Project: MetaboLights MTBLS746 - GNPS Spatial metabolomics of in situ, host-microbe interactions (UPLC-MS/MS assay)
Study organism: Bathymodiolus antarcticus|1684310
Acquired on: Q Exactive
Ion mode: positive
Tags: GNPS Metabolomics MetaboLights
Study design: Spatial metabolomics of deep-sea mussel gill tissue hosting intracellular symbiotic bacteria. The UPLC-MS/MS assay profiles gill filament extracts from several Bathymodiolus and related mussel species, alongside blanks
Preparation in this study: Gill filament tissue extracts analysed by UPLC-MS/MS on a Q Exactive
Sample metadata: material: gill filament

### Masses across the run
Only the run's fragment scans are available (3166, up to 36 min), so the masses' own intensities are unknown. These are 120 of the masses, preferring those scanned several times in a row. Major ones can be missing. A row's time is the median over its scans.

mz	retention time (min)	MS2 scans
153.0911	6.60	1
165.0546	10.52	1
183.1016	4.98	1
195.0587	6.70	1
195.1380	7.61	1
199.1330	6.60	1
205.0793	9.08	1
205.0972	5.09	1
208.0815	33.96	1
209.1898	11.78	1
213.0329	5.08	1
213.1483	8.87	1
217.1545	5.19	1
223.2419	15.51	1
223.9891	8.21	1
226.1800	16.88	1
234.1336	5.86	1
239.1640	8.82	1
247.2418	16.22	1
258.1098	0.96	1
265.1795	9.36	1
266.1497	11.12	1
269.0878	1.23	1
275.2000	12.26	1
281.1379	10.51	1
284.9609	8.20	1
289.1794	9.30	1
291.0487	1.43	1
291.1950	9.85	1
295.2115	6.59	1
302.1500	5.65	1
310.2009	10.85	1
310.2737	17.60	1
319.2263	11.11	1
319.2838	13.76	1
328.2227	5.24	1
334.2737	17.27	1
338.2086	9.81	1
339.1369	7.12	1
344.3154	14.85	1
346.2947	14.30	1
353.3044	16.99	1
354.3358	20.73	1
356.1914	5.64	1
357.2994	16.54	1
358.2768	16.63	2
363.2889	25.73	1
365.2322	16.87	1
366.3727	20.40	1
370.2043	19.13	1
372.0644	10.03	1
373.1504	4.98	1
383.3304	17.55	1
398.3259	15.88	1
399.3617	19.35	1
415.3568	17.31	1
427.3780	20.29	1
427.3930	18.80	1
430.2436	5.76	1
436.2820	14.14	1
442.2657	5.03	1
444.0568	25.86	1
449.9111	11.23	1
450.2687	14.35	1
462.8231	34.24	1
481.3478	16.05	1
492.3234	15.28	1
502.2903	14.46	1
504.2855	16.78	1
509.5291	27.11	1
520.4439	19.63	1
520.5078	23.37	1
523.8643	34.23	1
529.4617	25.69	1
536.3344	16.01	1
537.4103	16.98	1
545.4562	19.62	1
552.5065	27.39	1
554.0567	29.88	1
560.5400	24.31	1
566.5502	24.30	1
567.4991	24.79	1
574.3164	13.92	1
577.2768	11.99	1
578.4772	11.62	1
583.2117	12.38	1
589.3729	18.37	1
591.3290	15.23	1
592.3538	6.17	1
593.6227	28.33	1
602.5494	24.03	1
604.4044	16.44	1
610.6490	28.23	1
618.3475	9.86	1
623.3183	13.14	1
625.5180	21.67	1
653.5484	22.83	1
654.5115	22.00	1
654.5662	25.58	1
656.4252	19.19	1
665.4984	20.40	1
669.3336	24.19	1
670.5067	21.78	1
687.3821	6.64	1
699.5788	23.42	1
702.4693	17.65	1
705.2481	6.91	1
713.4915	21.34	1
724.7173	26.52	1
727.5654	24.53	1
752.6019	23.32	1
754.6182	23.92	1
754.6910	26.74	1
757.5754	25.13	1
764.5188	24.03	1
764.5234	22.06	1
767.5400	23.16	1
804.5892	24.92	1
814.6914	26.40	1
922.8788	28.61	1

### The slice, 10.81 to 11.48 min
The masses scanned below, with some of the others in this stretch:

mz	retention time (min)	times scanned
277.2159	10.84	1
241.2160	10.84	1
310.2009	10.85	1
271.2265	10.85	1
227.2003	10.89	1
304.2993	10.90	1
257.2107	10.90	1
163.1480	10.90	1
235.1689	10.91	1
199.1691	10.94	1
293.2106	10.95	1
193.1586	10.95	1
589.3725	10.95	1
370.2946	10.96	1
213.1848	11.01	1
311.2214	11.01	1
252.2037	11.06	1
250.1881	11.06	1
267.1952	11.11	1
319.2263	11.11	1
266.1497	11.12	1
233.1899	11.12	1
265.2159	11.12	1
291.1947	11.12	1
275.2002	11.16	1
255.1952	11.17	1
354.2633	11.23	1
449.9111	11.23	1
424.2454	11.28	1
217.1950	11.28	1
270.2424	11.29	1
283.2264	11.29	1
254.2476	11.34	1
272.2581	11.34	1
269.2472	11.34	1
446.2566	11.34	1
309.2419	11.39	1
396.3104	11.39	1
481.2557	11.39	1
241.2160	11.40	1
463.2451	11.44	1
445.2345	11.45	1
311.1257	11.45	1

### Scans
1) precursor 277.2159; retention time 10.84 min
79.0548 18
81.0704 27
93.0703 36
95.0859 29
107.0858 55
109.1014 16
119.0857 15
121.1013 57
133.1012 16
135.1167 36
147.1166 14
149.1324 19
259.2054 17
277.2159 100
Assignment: The ion is C18H29O2+. Confidence 1.00.
Peak formulas, by exact mass:
- 277.2159 C18H29O2+ precursor
- 259.2054 C18H27O+ (H2O lost)
- 149.1324 C11H17+
- 147.1166 C11H15+
- 135.1167 C10H15+
- 133.1012 C10H13+
- 121.1013 C9H13+
- 119.0857 C9H11+
- 109.1014 C8H13+
- 107.0858 C8H11+
- 95.0859 C7H11+
- 93.0703 C7H9+
- 81.0704 C6H9+
- 79.0548 C6H7+

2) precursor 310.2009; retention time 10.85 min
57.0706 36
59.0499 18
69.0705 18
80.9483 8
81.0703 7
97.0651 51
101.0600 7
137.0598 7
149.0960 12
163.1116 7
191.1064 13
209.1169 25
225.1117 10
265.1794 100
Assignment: The ion is C17H28NO4+. Confidence 0.99.
Peak formulas, by exact mass:
- 265.1794 C16H25O3+ (CH3NO lost)
- 225.1117 C12H17O4+ (C5H11N lost)
- 209.1169 C12H17O3+
- 191.1064 C12H15O2+
- 163.1116 C11H15O+
- 149.0960 C10H13O+
- 137.0598 C8H9O2+
- 101.0600 C5H9O2+
- 97.0651 C6H9O+
- 81.0703 C6H9+
- 69.0705 C5H9+
- 59.0499 C3H7O+
- 57.0706 C4H9+

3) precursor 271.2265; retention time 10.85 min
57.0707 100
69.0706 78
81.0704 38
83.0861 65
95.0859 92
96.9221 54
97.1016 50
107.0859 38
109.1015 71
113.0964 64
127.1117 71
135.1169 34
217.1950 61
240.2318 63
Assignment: The ion is C16H31O3+. Confidence 1.00.
Peak formulas, by exact mass:
- 217.1950 C16H25+ (3 H2O lost)
- 135.1169 C10H15+
- 127.1117 C8H15O+
- 113.0964 C7H13O+
- 109.1015 C8H13+
- 107.0859 C8H11+
- 97.1016 C7H13+
- 95.0859 C7H11+
- 83.0861 C6H11+
- 81.0704 C6H9+
- 69.0706 C5H9+
- 57.0707 C4H9+

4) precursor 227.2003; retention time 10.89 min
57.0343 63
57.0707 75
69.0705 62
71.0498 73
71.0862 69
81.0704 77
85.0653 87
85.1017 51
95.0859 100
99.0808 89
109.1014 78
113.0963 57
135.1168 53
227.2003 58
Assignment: Ion C14H27O2+, likely [M+H]+ of C14H26O2; structure open. Confidence 0.94.
Peak formulas, by exact mass:
- 227.2003 C14H27O2+ precursor
- 113.0963 C7H13O+
- 109.1014 C8H13+
- 99.0808 C6H11O+
- 95.0859 C7H11+
- 85.1017 C6H13+
- 85.0653 C5H9O+
- 81.0704 C6H9+
- 71.0862 C5H11+
- 71.0498 C4H7O+
- 69.0705 C5H9+
- 57.0707 C4H9+
- 57.0343 C3H5O+

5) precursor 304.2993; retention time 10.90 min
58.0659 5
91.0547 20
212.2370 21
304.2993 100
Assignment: Benzododecinium, CCCCCCCCCCCC[N+](C)(C)Cc1ccccc1 or a close isomer (C21H38N, [M]+). Confidence 0.96.
Peak formulas, by exact mass:
- 304.2993 C21H38N+ precursor
- 212.2370 C14H30N+ (C7H8 lost)
- 91.0547 C7H7+
- 58.0659 C3H8N+

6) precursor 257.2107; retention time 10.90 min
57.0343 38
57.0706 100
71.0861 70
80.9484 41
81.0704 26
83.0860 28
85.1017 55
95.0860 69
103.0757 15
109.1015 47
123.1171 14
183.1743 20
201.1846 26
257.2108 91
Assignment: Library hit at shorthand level: MG 12:0 | C15H30O4 | [M+H-H2O]+. The spectrum gives chain length, not branching or attachment site.
Peak formulas, by exact mass:
- 257.2108 C15H29O3+ precursor
- 201.1846 C12H25O2+ (C3H4O lost)
- 183.1743 C12H23O+ (C3H6O2 lost)
- 123.1171 C9H15+
- 109.1015 C8H13+
- 103.0757 C5H11O2+
- 95.0860 C7H11+
- 85.1017 C6H13+
- 83.0860 C6H11+
- 81.0704 C6H9+
- 71.0861 C5H11+
- 57.0706 C4H9+
- 57.0343 C3H5O+

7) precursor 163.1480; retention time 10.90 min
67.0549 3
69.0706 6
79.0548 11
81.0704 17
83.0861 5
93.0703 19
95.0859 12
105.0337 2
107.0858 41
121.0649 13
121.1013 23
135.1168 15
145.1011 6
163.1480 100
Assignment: The ion is C12H19+. Possibly formed in the source. Confidence 1.00.
Peak formulas, by exact mass:
- 163.1480 C12H19+ precursor
- 135.1168 C10H15+ (C2H4 lost)
- 121.1013 C9H13+ (C3H6 lost)
- 107.0858 C8H11+ (C4H8 lost)
- 95.0859 C7H11+ (C5H8 lost)
- 93.0703 C7H9+ (C5H10 lost)
- 83.0861 C6H11+ (C6H8 lost)
- 81.0704 C6H9+ (C6H10 lost)
- 79.0548 C6H7+ (C6H12 lost)
- 69.0706 C5H9+ (C7H10 lost)
- 67.0549 C5H7+ (C7H12 lost)

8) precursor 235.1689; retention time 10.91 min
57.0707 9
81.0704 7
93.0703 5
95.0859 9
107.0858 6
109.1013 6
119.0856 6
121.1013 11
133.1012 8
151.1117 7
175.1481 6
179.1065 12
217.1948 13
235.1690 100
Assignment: Ion C15H23O2+, likely [M+H]+ of C15H22O2; structure open. Confidence 0.93.
Chance of each structure for C15H22O2 [M+H]+:
- 3,5-Ditert-butyl-4-hydroxybenzaldehyde, CC(C)(C)c1cc(C=O)cc(C(C)(C)C)c1O 0.21
- 3,5-Di-tert-butylsalicylaldehyde, CC(C)(C)c1cc(C=O)c(O)c(C(C)(C)C)c1 0.13
- 3,5-Di-tert-butylbenzoic acid, CC(C)(C)c1cc(C(=O)O)cc(C(C)(C)C)c1 0.04
- not listed 0.62
Peak formulas, by exact mass:
- 235.1690 C15H23O2+ precursor
- 179.1065 C11H15O2+ (C4H8 lost)
- 175.1481 C13H19+ (C2H4O2 lost)
- 151.1117 C10H15O+ (C5H8O lost)
- 133.1012 C10H13+
- 121.1013 C9H13+
- 119.0856 C9H11+
- 109.1013 C8H13+
- 107.0858 C8H11+
- 95.0859 C7H11+
- 93.0703 C7H9+
- 81.0704 C6H9+
- 57.0707 C4H9+

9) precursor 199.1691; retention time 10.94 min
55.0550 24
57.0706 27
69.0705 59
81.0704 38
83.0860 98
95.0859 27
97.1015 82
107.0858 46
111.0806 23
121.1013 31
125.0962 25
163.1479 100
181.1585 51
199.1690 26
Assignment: The ion is C12H23O2+. Confidence 1.00.
Peak formulas, by exact mass:
- 199.1690 C12H23O2+ precursor
- 181.1585 C12H21O+ (H2O lost)
- 163.1479 C12H19+ (2 H2O lost)
- 125.0962 C8H13O+ (C4H10O lost)
- 121.1013 C9H13+
- 111.0806 C7H11O+ (C5H12O lost)
- 107.0858 C8H11+
- 97.1015 C7H13+
- 95.0859 C7H11+
- 83.0860 C6H11+
- 81.0704 C6H9+
- 69.0705 C5H9+
- 57.0706 C4H9+
- 55.0550 C4H7+

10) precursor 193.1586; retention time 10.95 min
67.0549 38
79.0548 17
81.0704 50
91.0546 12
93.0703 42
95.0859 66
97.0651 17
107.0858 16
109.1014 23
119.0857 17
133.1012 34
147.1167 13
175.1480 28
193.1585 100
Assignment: The ion is C13H21O+. Confidence 1.00.
Peak formulas, by exact mass:
- 193.1585 C13H21O+ precursor
- 175.1480 C13H19+ (H2O lost)
- 147.1167 C11H15+ (C2H6O lost)
- 133.1012 C10H13+ (C3H8O lost)
- 119.0857 C9H11+ (C4H10O lost)
- 109.1014 C8H13+ (C5H8O lost)
- 107.0858 C8H11+ (C5H10O lost)
- 97.0651 C6H9O+ (C7H12 lost)
- 95.0859 C7H11+ (C6H10O lost)
- 93.0703 C7H9+
- 91.0546 C7H7+
- 81.0704 C6H9+
- 79.0548 C6H7+
- 67.0549 C5H7+

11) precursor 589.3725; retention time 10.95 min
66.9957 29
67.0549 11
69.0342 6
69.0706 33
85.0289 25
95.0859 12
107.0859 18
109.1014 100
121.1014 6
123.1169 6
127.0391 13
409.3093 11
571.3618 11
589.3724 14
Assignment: Ion C34H53O8+, likely [M+H]+ of C34H52O8; structure open. Confidence 0.70.
Peak formulas, by exact mass:
- 589.3724 C34H53O8+ precursor
- 127.0391 C6H7O3+
- 123.1169 C9H15+
- 121.1014 C9H13+
- 109.1014 C8H13+
- 107.0859 C8H11+
- 95.0859 C7H11+
- 85.0289 C4H5O2+
- 69.0706 C5H9+
- 69.0342 C4H5O+
- 67.0549 C5H7+

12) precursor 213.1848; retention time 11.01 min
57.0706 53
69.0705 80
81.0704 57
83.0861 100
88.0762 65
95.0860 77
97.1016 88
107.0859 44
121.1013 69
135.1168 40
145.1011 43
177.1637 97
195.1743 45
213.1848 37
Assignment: The ion is C13H25O2+. Confidence 1.00.
Chance of each structure:
- 13-Hydroxytridecanoic acid, O=C(O)CCCCCCCCCCCCO as [M+H-H2O]+ 0.04
- delta-Tridecalactone, CCCCCCCCC1CCCC(=O)O1 as [M+H]+ 0.04
- 8-hydroxytridecanoic acid, CCCCCC(O)CCCCCCC(=O)O as [M+H-H2O]+ 0.03
- not listed 0.89
Peak formulas, by exact mass:
- 213.1848 C13H25O2+ precursor
- 195.1743 C13H23O+ (H2O lost)
- 177.1637 C13H21+ (2 H2O lost)
- 135.1168 C10H15+
- 107.0859 C8H11+
- 97.1016 C7H13+
- 95.0860 C7H11+
- 83.0861 C6H11+
- 81.0704 C6H9+
- 69.0705 C5H9+
- 57.0706 C4H9+

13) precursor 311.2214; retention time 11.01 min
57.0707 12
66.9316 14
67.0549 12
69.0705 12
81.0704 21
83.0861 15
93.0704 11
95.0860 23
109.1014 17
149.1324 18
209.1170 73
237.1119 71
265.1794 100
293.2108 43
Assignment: The ion is C18H31O4+. Confidence 0.98.
Peak formulas, by exact mass:
- 293.2108 C18H29O3+ (H2O lost)
- 265.1794 C16H25O3+ (C2H6O lost)
- 209.1170 C12H17O3+
- 149.1324 C11H17+
- 109.1014 C8H13+
- 95.0860 C7H11+
- 93.0704 C7H9+
- 83.0861 C6H11+
- 81.0704 C6H9+
- 69.0705 C5H9+
- 67.0549 C5H7+
- 57.0707 C4H9+

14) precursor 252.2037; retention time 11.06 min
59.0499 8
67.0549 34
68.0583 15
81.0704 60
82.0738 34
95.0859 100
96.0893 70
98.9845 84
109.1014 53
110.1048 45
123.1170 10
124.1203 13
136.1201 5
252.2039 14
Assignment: Formula: undetermined. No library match.

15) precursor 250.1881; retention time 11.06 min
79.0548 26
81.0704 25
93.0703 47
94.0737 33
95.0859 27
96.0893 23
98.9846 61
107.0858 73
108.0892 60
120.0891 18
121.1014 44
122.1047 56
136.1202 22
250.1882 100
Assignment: Fragments with one fitting formula: 95.0859 C7H11+, 81.0704 C6H9+. Formula: undetermined. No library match.

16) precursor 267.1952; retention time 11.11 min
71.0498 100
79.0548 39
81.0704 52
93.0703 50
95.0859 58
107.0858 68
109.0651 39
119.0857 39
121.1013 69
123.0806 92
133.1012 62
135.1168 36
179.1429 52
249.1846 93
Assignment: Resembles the [M+H-2H2O]+ spectrum of FA 18:2;O3 (m/z 293.2111); the precursor differs by -C2H2. That gives C16H27O3+. Treat the relationship as a lead only.
Peak formulas, by exact mass:
- 249.1846 C16H25O2+ (H2O lost)
- 135.1168 C10H15+
- 133.1012 C10H13+
- 123.0806 C8H11O+
- 121.1013 C9H13+
- 119.0857 C9H11+
- 109.0651 C7H9O+
- 107.0858 C8H11+
- 95.0859 C7H11+
- 93.0703 C7H9+
- 81.0704 C6H9+
- 79.0548 C6H7+
- 71.0498 C4H7O+

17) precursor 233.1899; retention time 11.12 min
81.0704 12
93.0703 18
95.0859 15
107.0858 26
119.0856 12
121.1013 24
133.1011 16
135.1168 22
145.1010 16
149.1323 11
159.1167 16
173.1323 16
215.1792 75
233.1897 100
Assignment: The ion is C16H25O+. Confidence 1.00.
Peak formulas, by exact mass:
- 233.1897 C16H25O+ precursor
- 215.1792 C16H23+ (H2O lost)
- 173.1323 C13H17+ (C3H8O lost)
- 159.1167 C12H15+ (C4H10O lost)
- 149.1323 C11H17+ (C5H8O lost)
- 145.1010 C11H13+ (C5H12O lost)
- 135.1168 C10H15+ (C6H10O lost)
- 133.1011 C10H13+
- 121.1013 C9H13+
- 119.0856 C9H11+
- 107.0858 C8H11+
- 95.0859 C7H11+
- 93.0703 C7H9+
- 81.0704 C6H9+

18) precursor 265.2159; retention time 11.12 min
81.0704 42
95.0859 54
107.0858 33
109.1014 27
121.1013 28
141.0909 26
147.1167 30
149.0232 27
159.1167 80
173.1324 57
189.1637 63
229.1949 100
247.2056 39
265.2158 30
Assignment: The ion is C17H29O2+. Confidence 0.99.
Peak formulas, by exact mass:
- 265.2158 C17H29O2+ precursor
- 247.2056 C17H27O+ (H2O lost)
- 229.1949 C17H25+ (2 H2O lost)
- 189.1637 C14H21+ (C3H8O2 lost)
- 147.1167 C11H15+
- 141.0909 C8H13O2+
- 121.1013 C9H13+
- 109.1014 C8H13+
- 107.0858 C8H11+
- 95.0859 C7H11+
- 81.0704 C6H9+

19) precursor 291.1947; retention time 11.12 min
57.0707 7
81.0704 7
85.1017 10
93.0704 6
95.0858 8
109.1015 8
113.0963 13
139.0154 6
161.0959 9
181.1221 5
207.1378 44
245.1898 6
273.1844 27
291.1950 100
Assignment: The ion is C18H27O3+. Confidence 0.99.
Peak formulas, by exact mass:
- 291.1950 C18H27O3+ precursor
- 245.1898 C17H25O+ (CH2O2 lost)
- 207.1378 C13H19O2+ (C5H8O lost)
- 181.1221 C11H17O2+
- 161.0959 C11H13O+
- 113.0963 C7H13O+
- 109.1015 C8H13+
- 95.0858 C7H11+
- 93.0704 C7H9+
- 85.1017 C6H13+
- 81.0704 C6H9+
- 57.0707 C4H9+

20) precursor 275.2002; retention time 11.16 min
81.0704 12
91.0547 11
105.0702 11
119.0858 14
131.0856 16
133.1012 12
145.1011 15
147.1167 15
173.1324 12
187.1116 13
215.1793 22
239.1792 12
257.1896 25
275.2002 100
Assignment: The ion is C18H27O2+. Confidence 1.00.
Peak formulas, by exact mass:
- 275.2002 C18H27O2+ precursor
- 257.1896 C18H25O+ (H2O lost)
- 239.1792 C18H23+ (2 H2O lost)
- 215.1793 C16H23+ (C2H4O2 lost)
- 187.1116 C13H15O+ (C5H12O lost)
- 173.1324 C13H17+
- 147.1167 C11H15+
- 145.1011 C11H13+
- 133.1012 C10H13+
- 131.0856 C10H11+
- 119.0858 C9H11+
- 105.0702 C8H9+
- 91.0547 C7H7+
- 81.0704 C6H9+

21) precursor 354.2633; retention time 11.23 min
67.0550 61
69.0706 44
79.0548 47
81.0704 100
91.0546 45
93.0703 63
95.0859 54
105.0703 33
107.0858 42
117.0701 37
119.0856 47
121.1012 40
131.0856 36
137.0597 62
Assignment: Ion C20H36NO4+, likely [M+NH4]+ of C20H32O4; structure open. Confidence 0.91.
Peak formulas, by exact mass:
- 137.0597 C8H9O2+
- 131.0856 C10H11+
- 121.1012 C9H13+
- 119.0856 C9H11+
- 117.0701 C9H9+
- 107.0858 C8H11+
- 105.0703 C8H9+
- 95.0859 C7H11+
- 93.0703 C7H9+
- 91.0546 C7H7+
- 81.0704 C6H9+
- 79.0548 C6H7+
- 69.0706 C5H9+
- 67.0550 C5H7+

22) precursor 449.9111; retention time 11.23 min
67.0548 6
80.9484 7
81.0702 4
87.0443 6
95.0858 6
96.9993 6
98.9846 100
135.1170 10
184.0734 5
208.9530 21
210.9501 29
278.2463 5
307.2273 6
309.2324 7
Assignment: Fragments with one fitting formula: 135.1170 C10H15+, 95.0858 C7H11+, 87.0443 C4H7O2+, 67.0548 C5H7+. Formula: undetermined. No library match.

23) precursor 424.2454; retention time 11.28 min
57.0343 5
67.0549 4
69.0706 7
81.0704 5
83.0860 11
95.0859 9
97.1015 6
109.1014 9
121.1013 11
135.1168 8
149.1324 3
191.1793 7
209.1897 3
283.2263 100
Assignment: Level 3: LPE 14:1 | C19H38NO7P | [M+H]+. Double-bond position and branching are not determined.
Peak formulas, by exact mass:
- 191.1793 C14H23+
- 135.1168 C10H15+
- 121.1013 C9H13+
- 109.1014 C8H13+
- 97.1015 C7H13+
- 95.0859 C7H11+
- 83.0860 C6H11+
- 81.0704 C6H9+
- 69.0706 C5H9+
- 57.0343 C3H5O+

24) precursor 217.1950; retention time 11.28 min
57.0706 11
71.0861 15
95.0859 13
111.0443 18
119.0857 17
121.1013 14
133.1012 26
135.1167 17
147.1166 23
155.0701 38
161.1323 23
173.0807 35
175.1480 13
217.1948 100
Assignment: The ion is C16H25+. Confidence 1.00.
Peak formulas, by exact mass:
- 217.1948 C16H25+ precursor
- 175.1480 C13H19+ (C3H6 lost)
- 161.1323 C12H17+ (C4H8 lost)
- 147.1166 C11H15+ (C5H10 lost)
- 135.1167 C10H15+ (C6H10 lost)
- 133.1012 C10H13+ (C6H12 lost)
- 121.1013 C9H13+ (C7H12 lost)
- 119.0857 C9H11+ (C7H14 lost)
- 95.0859 C7H11+
- 71.0861 C5H11+
- 57.0706 C4H9+

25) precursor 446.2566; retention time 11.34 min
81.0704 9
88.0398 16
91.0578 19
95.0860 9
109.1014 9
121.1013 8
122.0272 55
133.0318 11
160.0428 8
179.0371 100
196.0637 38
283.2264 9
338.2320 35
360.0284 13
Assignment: Ion formula probably C22H40NO6S+. Confidence 0.53.
Peak formulas, by exact mass:
- 196.0637 C6H14NO4S+
- 179.0371 C6H11O4S+
- 160.0428 C6H10NO2S+
- 133.0318 C5H9O2S+
- 122.0272 C3H8NO2S+
- 121.1013 C9H13+
- 109.1014 C8H13+
- 95.0860 C7H11+
- 91.0578 C4H11S+
- 88.0398 C3H6NO2+
- 81.0704 C6H9+

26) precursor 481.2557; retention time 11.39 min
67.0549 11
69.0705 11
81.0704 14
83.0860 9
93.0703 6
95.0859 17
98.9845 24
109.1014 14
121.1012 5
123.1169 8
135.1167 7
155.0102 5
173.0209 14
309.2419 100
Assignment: The ion is C22H42O9P+. Confidence 1.00.
Peak formulas, by exact mass:
- 173.0209 C3H10O6P+
- 155.0102 C3H8O5P+
- 135.1167 C10H15+
- 123.1169 C9H15+
- 121.1012 C9H13+
- 109.1014 C8H13+
- 98.9845 H4O4P+
- 95.0859 C7H11+
- 93.0703 C7H9+
- 83.0860 C6H11+
- 81.0704 C6H9+
- 69.0705 C5H9+
- 67.0549 C5H7+

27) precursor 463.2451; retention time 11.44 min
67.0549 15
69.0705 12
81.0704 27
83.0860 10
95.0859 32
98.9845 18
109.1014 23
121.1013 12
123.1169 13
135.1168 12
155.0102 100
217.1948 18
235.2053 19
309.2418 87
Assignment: Ion formula probably C22H40O8P+. Confidence 0.56.
Peak formulas, by exact mass:
- 235.2053 C16H27O+
- 217.1948 C16H25+
- 155.0102 C3H8O5P+
- 135.1168 C10H15+
- 123.1169 C9H15+
- 121.1013 C9H13+
- 109.1014 C8H13+
- 98.9845 H4O4P+
- 95.0859 C7H11+
- 83.0860 C6H11+
- 81.0704 C6H9+
- 69.0705 C5H9+
- 67.0549 C5H7+

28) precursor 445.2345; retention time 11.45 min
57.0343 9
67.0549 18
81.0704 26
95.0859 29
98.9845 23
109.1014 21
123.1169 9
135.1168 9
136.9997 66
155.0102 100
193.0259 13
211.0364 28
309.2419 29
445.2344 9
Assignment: Fragments with one fitting formula: 135.1168 C10H15+, 123.1169 C9H15+, 109.1014 C8H13+, 95.0859 C7H11+, 81.0704 C6H9+. Formula candidates: C27H34NaO4+, score 0.09. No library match.

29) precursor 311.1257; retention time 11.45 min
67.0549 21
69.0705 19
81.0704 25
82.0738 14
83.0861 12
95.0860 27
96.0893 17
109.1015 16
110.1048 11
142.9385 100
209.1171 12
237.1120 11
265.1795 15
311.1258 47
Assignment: Fragments with one fitting formula: 109.1015 C8H13+, 95.0860 C7H11+, 83.0861 C6H11+, 81.0704 C6H9+, 69.0705 C5H9+, 67.0549 C5H7+. Formula: undetermined. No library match.

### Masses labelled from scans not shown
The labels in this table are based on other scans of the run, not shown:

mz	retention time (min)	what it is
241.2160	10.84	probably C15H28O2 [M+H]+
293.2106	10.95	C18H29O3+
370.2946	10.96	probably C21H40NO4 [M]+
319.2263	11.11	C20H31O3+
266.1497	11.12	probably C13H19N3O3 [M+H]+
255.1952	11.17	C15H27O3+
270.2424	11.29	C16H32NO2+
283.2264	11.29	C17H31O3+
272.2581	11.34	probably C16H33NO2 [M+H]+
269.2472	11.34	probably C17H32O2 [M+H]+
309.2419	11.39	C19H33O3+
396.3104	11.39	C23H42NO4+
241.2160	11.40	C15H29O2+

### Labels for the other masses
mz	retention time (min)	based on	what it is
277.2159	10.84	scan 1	C18H29O2+
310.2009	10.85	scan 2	C17H28NO4+
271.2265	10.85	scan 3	C16H31O3+
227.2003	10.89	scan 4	probably C14H26O2 [M+H]+
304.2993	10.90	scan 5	Benzododecinium or an isomer, C21H38N [M]+, usually a lab contaminant
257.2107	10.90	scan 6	putatively MG 12:0, C15H30O4 [M+H-H2O]+
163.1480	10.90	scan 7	C12H19+
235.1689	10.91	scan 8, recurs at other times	probably C15H22O2 [M+H]+ (perhaps background, or a peak's tail)
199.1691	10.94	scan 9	C12H23O2+
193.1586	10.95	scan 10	C13H21O+
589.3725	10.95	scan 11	probably C34H52O8 [M+H]+
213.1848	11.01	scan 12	C13H25O2+
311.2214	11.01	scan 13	C18H31O4+
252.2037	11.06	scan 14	not assigned
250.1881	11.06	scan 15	not assigned
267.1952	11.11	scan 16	C16H27O3+
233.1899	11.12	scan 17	C16H25O+
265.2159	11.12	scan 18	C17H29O2+
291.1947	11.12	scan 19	C18H27O3+
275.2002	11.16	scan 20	C18H27O2+
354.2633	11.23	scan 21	probably C20H32O4 [M+NH4]+
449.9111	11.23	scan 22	not assigned
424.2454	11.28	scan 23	LPE 14:1, C19H38NO7P [M+H]+
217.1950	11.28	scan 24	C16H25+
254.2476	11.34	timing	probably [M+H-H2O]+ of the molecule that gives 272.2581 (C16H33NO2)
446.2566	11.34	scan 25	tentatively C22H40NO6S+
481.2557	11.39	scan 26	C22H42O9P+
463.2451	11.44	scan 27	tentatively C22H40O8P+
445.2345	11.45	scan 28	not assigned
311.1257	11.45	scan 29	not assigned

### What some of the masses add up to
- At 11.34 min, 2 masses probably come from one molecule, C16H33NO2: 272.2581 [M+H]+ and 254.2476 [M+H-H2O]+.